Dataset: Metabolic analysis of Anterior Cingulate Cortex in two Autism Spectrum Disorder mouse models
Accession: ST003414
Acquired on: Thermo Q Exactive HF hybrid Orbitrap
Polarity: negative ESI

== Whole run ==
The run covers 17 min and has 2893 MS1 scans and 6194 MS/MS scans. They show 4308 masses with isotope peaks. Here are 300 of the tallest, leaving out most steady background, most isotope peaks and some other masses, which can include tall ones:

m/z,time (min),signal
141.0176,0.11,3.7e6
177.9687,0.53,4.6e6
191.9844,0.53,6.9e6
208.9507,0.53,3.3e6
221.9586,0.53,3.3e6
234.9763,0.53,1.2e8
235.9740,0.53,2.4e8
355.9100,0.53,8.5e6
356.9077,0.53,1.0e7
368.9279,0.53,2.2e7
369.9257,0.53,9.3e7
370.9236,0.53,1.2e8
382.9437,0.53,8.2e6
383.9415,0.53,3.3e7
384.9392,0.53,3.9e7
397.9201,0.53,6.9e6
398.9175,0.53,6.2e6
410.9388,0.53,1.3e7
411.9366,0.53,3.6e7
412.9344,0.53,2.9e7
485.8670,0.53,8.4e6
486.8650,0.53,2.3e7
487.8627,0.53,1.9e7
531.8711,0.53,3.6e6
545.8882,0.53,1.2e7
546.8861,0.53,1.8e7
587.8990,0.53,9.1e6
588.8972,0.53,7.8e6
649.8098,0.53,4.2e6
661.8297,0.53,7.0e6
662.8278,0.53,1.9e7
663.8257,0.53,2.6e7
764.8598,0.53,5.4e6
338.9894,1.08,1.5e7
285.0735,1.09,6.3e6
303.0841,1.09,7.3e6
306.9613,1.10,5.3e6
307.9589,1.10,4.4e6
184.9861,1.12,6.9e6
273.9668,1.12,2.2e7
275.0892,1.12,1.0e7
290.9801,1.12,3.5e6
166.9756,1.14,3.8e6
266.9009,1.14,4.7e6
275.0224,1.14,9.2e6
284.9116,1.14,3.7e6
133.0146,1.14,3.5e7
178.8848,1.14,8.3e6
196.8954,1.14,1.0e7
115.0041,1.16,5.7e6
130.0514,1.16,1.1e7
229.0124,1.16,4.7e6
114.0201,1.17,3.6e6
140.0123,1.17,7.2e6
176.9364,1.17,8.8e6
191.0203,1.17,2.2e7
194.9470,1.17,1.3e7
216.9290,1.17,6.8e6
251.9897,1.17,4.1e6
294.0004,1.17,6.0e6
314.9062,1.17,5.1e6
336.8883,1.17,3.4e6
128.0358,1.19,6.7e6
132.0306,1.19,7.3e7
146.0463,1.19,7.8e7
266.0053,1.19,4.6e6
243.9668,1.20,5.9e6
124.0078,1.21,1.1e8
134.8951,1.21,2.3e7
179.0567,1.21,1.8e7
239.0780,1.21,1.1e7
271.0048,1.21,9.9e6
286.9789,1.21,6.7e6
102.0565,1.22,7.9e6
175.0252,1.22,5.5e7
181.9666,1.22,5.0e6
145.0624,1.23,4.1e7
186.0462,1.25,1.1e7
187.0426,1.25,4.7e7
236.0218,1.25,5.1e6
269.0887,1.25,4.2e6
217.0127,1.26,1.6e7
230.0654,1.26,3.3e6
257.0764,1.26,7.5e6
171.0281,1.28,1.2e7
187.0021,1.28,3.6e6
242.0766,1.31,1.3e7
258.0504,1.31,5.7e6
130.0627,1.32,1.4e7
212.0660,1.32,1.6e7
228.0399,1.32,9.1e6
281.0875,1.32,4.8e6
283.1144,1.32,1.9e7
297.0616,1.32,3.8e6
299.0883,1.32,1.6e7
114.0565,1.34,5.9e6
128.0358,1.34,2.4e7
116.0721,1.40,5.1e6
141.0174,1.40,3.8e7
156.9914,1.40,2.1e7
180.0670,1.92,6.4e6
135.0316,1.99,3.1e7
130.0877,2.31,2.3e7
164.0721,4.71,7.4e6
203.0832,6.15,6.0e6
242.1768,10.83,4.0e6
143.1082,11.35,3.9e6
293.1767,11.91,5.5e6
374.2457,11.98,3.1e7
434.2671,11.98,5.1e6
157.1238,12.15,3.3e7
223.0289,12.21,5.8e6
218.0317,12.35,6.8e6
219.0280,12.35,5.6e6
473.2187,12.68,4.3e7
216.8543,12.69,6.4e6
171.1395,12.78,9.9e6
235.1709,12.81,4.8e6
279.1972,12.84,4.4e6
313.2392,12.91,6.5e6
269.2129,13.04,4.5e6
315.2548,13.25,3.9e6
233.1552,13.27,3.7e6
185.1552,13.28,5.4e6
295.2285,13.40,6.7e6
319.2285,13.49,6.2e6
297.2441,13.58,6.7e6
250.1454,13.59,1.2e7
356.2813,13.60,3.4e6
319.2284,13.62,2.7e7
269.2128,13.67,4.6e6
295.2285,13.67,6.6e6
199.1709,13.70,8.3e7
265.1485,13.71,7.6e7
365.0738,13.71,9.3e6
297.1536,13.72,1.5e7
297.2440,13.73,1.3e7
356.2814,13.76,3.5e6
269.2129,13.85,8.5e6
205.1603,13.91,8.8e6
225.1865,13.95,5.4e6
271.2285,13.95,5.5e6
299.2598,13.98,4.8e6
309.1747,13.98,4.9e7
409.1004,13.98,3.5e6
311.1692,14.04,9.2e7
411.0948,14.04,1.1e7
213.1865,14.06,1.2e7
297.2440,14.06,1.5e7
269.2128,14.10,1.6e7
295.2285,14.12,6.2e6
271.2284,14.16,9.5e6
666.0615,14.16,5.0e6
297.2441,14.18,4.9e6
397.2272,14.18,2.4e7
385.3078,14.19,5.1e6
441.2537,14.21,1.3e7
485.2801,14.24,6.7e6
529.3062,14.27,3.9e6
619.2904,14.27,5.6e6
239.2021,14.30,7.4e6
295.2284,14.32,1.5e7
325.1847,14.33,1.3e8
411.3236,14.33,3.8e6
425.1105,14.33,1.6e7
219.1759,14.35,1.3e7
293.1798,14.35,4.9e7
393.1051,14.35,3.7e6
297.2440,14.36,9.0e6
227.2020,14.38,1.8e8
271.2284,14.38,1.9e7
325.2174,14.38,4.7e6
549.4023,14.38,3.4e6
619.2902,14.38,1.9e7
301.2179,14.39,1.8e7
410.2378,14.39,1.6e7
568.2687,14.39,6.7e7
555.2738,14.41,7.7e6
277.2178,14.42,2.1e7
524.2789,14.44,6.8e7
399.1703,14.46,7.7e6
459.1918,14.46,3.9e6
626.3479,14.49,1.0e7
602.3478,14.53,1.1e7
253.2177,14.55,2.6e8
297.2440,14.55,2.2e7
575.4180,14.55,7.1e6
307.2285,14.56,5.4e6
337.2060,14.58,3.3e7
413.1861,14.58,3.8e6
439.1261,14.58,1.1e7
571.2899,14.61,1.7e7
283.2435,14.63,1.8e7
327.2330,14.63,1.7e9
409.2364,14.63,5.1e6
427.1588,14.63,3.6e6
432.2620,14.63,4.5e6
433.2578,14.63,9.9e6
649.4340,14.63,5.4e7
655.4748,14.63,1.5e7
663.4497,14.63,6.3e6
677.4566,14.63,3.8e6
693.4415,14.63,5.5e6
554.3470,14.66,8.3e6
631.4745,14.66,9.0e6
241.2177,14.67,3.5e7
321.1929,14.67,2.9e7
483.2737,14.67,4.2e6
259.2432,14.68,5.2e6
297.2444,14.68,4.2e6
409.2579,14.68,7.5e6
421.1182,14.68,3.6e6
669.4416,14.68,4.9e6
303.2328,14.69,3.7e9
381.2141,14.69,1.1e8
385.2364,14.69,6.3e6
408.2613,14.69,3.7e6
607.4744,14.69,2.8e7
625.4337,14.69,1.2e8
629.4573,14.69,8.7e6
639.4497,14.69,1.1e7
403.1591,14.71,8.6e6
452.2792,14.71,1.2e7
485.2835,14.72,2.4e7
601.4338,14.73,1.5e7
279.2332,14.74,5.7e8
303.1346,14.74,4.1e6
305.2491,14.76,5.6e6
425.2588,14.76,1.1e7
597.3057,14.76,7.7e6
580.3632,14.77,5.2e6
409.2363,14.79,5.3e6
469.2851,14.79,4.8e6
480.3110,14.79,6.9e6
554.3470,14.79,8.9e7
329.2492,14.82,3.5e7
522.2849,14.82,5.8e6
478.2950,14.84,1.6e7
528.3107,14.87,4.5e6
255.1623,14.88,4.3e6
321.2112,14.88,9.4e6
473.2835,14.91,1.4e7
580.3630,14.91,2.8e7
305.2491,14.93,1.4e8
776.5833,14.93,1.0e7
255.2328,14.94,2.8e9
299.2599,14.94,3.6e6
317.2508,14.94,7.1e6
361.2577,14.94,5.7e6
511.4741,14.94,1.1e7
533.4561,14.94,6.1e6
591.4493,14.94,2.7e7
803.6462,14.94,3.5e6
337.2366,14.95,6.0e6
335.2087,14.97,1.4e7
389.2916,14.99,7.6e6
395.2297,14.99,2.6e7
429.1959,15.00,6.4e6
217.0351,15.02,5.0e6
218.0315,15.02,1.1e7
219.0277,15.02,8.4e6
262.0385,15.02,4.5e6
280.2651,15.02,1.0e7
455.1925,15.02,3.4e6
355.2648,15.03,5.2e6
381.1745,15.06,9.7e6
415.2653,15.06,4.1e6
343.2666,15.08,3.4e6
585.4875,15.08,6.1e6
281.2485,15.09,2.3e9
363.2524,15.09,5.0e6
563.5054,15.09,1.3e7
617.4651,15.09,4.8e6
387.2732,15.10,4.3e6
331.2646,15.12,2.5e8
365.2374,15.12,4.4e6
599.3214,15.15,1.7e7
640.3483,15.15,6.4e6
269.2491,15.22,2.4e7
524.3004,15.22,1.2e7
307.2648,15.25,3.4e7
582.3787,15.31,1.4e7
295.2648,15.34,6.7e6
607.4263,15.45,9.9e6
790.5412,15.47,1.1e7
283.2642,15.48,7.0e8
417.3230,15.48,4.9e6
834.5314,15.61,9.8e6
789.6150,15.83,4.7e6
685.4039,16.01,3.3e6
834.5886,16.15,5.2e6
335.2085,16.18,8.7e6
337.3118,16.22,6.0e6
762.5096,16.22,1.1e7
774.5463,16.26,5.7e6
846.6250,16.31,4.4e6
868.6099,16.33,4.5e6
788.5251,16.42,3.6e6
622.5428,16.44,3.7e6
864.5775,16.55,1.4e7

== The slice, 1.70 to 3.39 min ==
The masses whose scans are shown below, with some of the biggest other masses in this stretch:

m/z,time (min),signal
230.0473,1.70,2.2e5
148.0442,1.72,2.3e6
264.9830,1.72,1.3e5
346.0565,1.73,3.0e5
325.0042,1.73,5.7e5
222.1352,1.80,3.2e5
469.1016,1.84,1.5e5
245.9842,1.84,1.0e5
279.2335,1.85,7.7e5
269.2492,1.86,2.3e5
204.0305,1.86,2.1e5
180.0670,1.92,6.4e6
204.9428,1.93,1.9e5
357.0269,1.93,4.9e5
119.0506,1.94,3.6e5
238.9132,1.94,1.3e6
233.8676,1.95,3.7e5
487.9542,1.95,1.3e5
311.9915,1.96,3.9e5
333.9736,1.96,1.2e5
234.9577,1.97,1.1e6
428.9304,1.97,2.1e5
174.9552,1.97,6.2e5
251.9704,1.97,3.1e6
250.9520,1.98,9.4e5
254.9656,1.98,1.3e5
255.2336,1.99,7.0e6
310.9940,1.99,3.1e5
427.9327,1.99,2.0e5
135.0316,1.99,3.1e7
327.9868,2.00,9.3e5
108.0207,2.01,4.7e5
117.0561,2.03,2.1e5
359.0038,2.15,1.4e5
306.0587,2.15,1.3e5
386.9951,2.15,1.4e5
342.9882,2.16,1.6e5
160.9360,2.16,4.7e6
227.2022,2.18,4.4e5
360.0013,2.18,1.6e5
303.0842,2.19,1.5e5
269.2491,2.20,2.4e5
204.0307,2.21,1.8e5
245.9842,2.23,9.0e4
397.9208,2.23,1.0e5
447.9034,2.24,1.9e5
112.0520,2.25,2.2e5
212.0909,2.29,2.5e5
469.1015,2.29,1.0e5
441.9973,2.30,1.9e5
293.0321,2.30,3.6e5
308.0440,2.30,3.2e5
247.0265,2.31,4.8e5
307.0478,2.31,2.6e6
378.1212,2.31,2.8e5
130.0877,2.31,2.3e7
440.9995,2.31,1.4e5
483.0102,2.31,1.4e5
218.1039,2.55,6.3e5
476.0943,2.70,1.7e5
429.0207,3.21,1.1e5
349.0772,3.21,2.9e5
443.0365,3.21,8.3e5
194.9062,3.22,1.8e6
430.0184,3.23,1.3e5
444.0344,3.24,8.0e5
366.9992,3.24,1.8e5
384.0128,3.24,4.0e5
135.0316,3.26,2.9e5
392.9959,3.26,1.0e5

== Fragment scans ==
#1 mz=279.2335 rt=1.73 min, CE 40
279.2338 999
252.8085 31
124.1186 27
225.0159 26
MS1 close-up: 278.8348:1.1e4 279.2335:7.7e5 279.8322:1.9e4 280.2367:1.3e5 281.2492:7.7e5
Tentative composition C18H31O2-.

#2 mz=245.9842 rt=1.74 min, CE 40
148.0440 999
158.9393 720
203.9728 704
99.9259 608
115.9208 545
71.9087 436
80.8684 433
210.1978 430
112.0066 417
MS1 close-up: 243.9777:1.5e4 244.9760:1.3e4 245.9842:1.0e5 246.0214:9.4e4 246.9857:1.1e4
Likely inorganic or metal-containing ion. Estimated probability 0.65.

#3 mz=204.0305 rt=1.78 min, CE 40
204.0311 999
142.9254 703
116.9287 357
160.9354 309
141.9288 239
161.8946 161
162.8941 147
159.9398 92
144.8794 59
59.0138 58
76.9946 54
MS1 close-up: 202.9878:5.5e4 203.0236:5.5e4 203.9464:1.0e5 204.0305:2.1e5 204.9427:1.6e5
Likely inorganic or metal-containing ion. Estimated probability 0.80.

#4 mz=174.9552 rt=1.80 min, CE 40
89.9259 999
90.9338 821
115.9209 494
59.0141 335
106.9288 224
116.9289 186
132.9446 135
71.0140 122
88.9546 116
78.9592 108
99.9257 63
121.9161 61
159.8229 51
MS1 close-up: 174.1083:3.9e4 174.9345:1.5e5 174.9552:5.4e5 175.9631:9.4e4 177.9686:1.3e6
Likely inorganic or metal-containing ion. Estimated probability 0.80.

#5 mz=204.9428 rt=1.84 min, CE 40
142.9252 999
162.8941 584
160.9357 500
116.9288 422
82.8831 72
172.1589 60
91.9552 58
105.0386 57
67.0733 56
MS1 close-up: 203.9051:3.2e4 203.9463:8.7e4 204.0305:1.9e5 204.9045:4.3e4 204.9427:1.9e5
Likely inorganic or metal-containing ion. Estimated probability 0.80.

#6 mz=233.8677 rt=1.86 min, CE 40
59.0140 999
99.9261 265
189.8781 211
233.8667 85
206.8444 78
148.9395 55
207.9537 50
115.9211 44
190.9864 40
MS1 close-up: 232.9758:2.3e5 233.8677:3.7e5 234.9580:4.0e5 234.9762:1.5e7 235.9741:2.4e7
Likely inorganic or metal-containing ion. Estimated probability 0.80.

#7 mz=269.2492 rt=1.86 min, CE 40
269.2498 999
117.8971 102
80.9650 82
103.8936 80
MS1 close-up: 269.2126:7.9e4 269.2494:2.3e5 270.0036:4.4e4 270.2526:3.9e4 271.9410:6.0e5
Ion formula C17H33O2-; adduct and structure open.

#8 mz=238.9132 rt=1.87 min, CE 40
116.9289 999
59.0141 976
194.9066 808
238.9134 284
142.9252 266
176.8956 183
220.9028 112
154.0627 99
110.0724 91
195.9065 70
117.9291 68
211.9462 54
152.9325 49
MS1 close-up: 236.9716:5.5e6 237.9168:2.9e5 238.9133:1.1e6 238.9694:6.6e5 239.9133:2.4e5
Likely inorganic or metal-containing ion. Estimated probability 0.80.

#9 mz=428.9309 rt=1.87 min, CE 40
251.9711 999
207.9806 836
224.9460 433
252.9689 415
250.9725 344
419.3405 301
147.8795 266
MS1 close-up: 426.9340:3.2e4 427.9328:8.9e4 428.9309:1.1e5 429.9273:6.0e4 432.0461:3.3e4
Likely inorganic or metal-containing ion. Estimated probability 0.80.

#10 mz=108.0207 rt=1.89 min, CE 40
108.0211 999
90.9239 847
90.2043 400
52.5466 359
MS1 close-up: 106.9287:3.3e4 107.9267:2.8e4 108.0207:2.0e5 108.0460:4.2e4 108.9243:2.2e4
Tentative composition C4H2N3O-. May be an in-source fragment.

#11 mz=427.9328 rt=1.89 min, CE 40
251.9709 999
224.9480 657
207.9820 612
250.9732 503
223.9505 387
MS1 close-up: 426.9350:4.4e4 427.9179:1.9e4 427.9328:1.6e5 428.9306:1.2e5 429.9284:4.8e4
Likely inorganic or metal-containing ion. Estimated probability 0.80.

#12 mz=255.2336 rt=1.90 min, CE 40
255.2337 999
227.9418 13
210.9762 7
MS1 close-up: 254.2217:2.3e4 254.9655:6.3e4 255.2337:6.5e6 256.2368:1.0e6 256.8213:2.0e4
Tentative composition C16H31O2-.

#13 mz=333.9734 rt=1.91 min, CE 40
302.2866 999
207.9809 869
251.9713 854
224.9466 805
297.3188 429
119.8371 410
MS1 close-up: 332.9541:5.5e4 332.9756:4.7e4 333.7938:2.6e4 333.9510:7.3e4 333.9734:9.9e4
Likely inorganic or metal-containing ion. Estimated probability 0.80.

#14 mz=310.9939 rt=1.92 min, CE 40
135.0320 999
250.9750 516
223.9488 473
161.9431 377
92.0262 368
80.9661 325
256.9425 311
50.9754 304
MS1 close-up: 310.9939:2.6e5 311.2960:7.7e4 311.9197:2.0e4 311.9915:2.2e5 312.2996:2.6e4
Likely inorganic or metal-containing ion. Estimated probability 0.65.

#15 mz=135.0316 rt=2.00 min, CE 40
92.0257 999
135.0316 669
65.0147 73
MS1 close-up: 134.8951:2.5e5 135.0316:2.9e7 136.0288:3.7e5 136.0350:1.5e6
Ion formula C5H3N4O-; adduct and structure open. Estimated probability 1.00.
Peaks: 65.0147 C3HN2- loss of C2H2N2O; 92.0257 C4H2N3- loss of HNCO; 135.0316 precursor

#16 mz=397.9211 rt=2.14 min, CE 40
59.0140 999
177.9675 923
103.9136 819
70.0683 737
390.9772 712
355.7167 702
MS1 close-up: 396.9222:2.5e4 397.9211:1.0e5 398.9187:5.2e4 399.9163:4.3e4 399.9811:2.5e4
Likely inorganic or metal-containing ion. Estimated probability 0.65.

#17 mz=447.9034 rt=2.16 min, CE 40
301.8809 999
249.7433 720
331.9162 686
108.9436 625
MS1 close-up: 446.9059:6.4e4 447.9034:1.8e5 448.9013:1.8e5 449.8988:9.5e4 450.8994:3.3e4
Likely inorganic or metal-containing ion. Estimated probability 0.65.

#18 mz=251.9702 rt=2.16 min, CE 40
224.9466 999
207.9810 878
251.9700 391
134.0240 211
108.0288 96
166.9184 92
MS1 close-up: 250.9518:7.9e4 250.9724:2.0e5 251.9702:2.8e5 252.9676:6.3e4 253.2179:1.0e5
Likely inorganic or metal-containing ion. Estimated probability 0.80.

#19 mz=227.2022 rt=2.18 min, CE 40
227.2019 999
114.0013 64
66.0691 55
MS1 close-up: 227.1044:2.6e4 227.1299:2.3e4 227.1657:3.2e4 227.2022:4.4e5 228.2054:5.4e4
Tentative composition C14H27O2-. A better scan would help confirm this.

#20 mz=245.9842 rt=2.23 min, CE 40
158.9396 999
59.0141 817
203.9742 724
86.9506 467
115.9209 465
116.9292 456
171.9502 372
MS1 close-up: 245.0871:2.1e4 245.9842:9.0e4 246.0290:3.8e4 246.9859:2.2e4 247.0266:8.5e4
Likely inorganic or metal-containing ion. Estimated probability 0.80.

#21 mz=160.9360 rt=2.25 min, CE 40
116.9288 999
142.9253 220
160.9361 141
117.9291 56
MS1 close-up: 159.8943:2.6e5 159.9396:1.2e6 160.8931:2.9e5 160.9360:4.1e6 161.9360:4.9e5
Likely inorganic or metal-containing ion. Estimated probability 0.80.

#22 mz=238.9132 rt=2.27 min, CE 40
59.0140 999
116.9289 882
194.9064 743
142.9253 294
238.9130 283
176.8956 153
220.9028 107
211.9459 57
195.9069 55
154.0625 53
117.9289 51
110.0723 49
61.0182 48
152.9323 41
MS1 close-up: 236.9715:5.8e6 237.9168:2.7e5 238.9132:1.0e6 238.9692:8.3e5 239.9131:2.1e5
Likely inorganic or metal-containing ion. Estimated probability 0.80.

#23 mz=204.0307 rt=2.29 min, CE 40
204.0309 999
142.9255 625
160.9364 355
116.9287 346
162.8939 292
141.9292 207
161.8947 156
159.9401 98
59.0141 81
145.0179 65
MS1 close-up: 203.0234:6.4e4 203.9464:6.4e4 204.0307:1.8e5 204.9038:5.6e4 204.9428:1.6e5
Likely inorganic or metal-containing ion. Estimated probability 0.80.

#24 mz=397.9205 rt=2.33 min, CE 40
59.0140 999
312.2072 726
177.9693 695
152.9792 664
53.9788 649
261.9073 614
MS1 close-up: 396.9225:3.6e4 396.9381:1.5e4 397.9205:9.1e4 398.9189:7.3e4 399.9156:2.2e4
Likely inorganic or metal-containing ion. Estimated probability 0.65.

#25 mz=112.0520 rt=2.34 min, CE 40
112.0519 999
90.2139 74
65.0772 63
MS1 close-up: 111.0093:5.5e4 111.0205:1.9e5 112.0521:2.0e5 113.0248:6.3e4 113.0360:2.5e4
Ion formula C4H6N3O-; adduct and structure open. A better scan would help confirm this.

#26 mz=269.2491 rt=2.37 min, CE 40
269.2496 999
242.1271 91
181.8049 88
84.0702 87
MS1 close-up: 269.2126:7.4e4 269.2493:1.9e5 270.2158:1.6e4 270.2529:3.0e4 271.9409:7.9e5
Ion formula C17H33O2-; adduct and structure open.

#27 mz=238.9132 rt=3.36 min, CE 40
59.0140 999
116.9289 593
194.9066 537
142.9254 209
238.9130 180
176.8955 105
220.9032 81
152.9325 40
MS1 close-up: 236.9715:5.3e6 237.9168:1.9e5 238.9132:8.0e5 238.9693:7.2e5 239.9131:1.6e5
Likely inorganic or metal-containing ion. Estimated probability 0.80. The spectrum may be mixed.

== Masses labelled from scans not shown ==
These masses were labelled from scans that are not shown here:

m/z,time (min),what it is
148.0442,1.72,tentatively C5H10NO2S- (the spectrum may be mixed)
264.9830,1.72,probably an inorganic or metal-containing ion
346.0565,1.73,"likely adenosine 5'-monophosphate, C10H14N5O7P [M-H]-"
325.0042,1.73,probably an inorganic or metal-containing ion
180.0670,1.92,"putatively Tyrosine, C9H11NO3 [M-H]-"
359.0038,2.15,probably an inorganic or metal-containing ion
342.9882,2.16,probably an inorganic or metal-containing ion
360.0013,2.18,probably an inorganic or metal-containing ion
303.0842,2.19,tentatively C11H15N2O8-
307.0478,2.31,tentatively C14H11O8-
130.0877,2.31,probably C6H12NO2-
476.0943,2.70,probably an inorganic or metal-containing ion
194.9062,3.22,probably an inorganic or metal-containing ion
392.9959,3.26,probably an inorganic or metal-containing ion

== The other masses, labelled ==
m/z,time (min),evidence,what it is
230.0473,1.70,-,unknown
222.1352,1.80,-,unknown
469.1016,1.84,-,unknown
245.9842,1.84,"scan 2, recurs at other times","probably an inorganic or metal-containing ion (perhaps background, or a peak's tail)"
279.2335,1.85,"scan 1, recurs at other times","tentatively C18H31O2- (perhaps background, or a peak's tail)"
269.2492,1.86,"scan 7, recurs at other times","probably C17H33O2- (perhaps background, or a peak's tail)"
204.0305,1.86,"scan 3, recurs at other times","probably an inorganic or metal-containing ion (perhaps background, or a peak's tail)"
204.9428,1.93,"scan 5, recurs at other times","probably an inorganic or metal-containing ion (perhaps background, or a peak's tail)"
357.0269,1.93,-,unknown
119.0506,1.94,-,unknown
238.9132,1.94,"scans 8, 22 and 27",probably an inorganic or metal-containing ion
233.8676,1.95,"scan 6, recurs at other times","probably an inorganic or metal-containing ion (perhaps background, or a peak's tail)"
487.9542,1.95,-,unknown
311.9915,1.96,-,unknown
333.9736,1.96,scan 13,probably an inorganic or metal-containing ion
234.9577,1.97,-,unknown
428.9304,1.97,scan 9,probably an inorganic or metal-containing ion
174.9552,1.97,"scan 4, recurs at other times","probably an inorganic or metal-containing ion (perhaps background, or a peak's tail)"
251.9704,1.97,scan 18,probably an inorganic or metal-containing ion
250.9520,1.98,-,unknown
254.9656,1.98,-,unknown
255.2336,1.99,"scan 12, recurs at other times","tentatively C16H31O2- (perhaps background, or a peak's tail)"
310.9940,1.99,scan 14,probably an inorganic or metal-containing ion
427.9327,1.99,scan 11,probably an inorganic or metal-containing ion
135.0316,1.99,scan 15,C5H3N4O-
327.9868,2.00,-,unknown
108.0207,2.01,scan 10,tentatively C4H2N3O-
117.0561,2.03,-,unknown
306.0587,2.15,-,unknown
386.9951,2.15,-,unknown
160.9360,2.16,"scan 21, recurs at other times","probably an inorganic or metal-containing ion (perhaps background, or a peak's tail)"
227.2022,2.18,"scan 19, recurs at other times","tentatively C14H27O2- (perhaps background, or a peak's tail)"
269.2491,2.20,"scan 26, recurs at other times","probably C17H33O2- (perhaps background, or a peak's tail)"
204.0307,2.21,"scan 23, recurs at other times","probably an inorganic or metal-containing ion (perhaps background, or a peak's tail)"
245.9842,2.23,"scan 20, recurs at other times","probably an inorganic or metal-containing ion (perhaps background, or a peak's tail)"
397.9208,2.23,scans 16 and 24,probably an inorganic or metal-containing ion
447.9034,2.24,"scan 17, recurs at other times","probably an inorganic or metal-containing ion (perhaps background, or a peak's tail)"
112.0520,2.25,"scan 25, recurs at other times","probably C4H6N3O- (perhaps background, or a peak's tail)"
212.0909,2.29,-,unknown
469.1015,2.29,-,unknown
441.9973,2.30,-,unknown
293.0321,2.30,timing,probably [M+HCOO]- of the molecule that gives 307.0478 (tentatively C12H8O6)
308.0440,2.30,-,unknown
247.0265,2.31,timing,probably [M-H]- of the molecule that gives 307.0478 (tentatively C12H8O6)
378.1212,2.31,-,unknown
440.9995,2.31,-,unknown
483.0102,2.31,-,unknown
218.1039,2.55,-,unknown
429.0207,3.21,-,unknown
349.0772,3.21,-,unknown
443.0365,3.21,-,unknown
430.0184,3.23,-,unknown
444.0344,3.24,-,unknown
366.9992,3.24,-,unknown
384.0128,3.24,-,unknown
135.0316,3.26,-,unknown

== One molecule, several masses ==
- At 2.31 min, 3 masses probably come from one molecule, C12H8O6: 307.0478 [M+CH3COO]-, 247.0265 [M-H]- and 293.0321 [M+HCOO]-.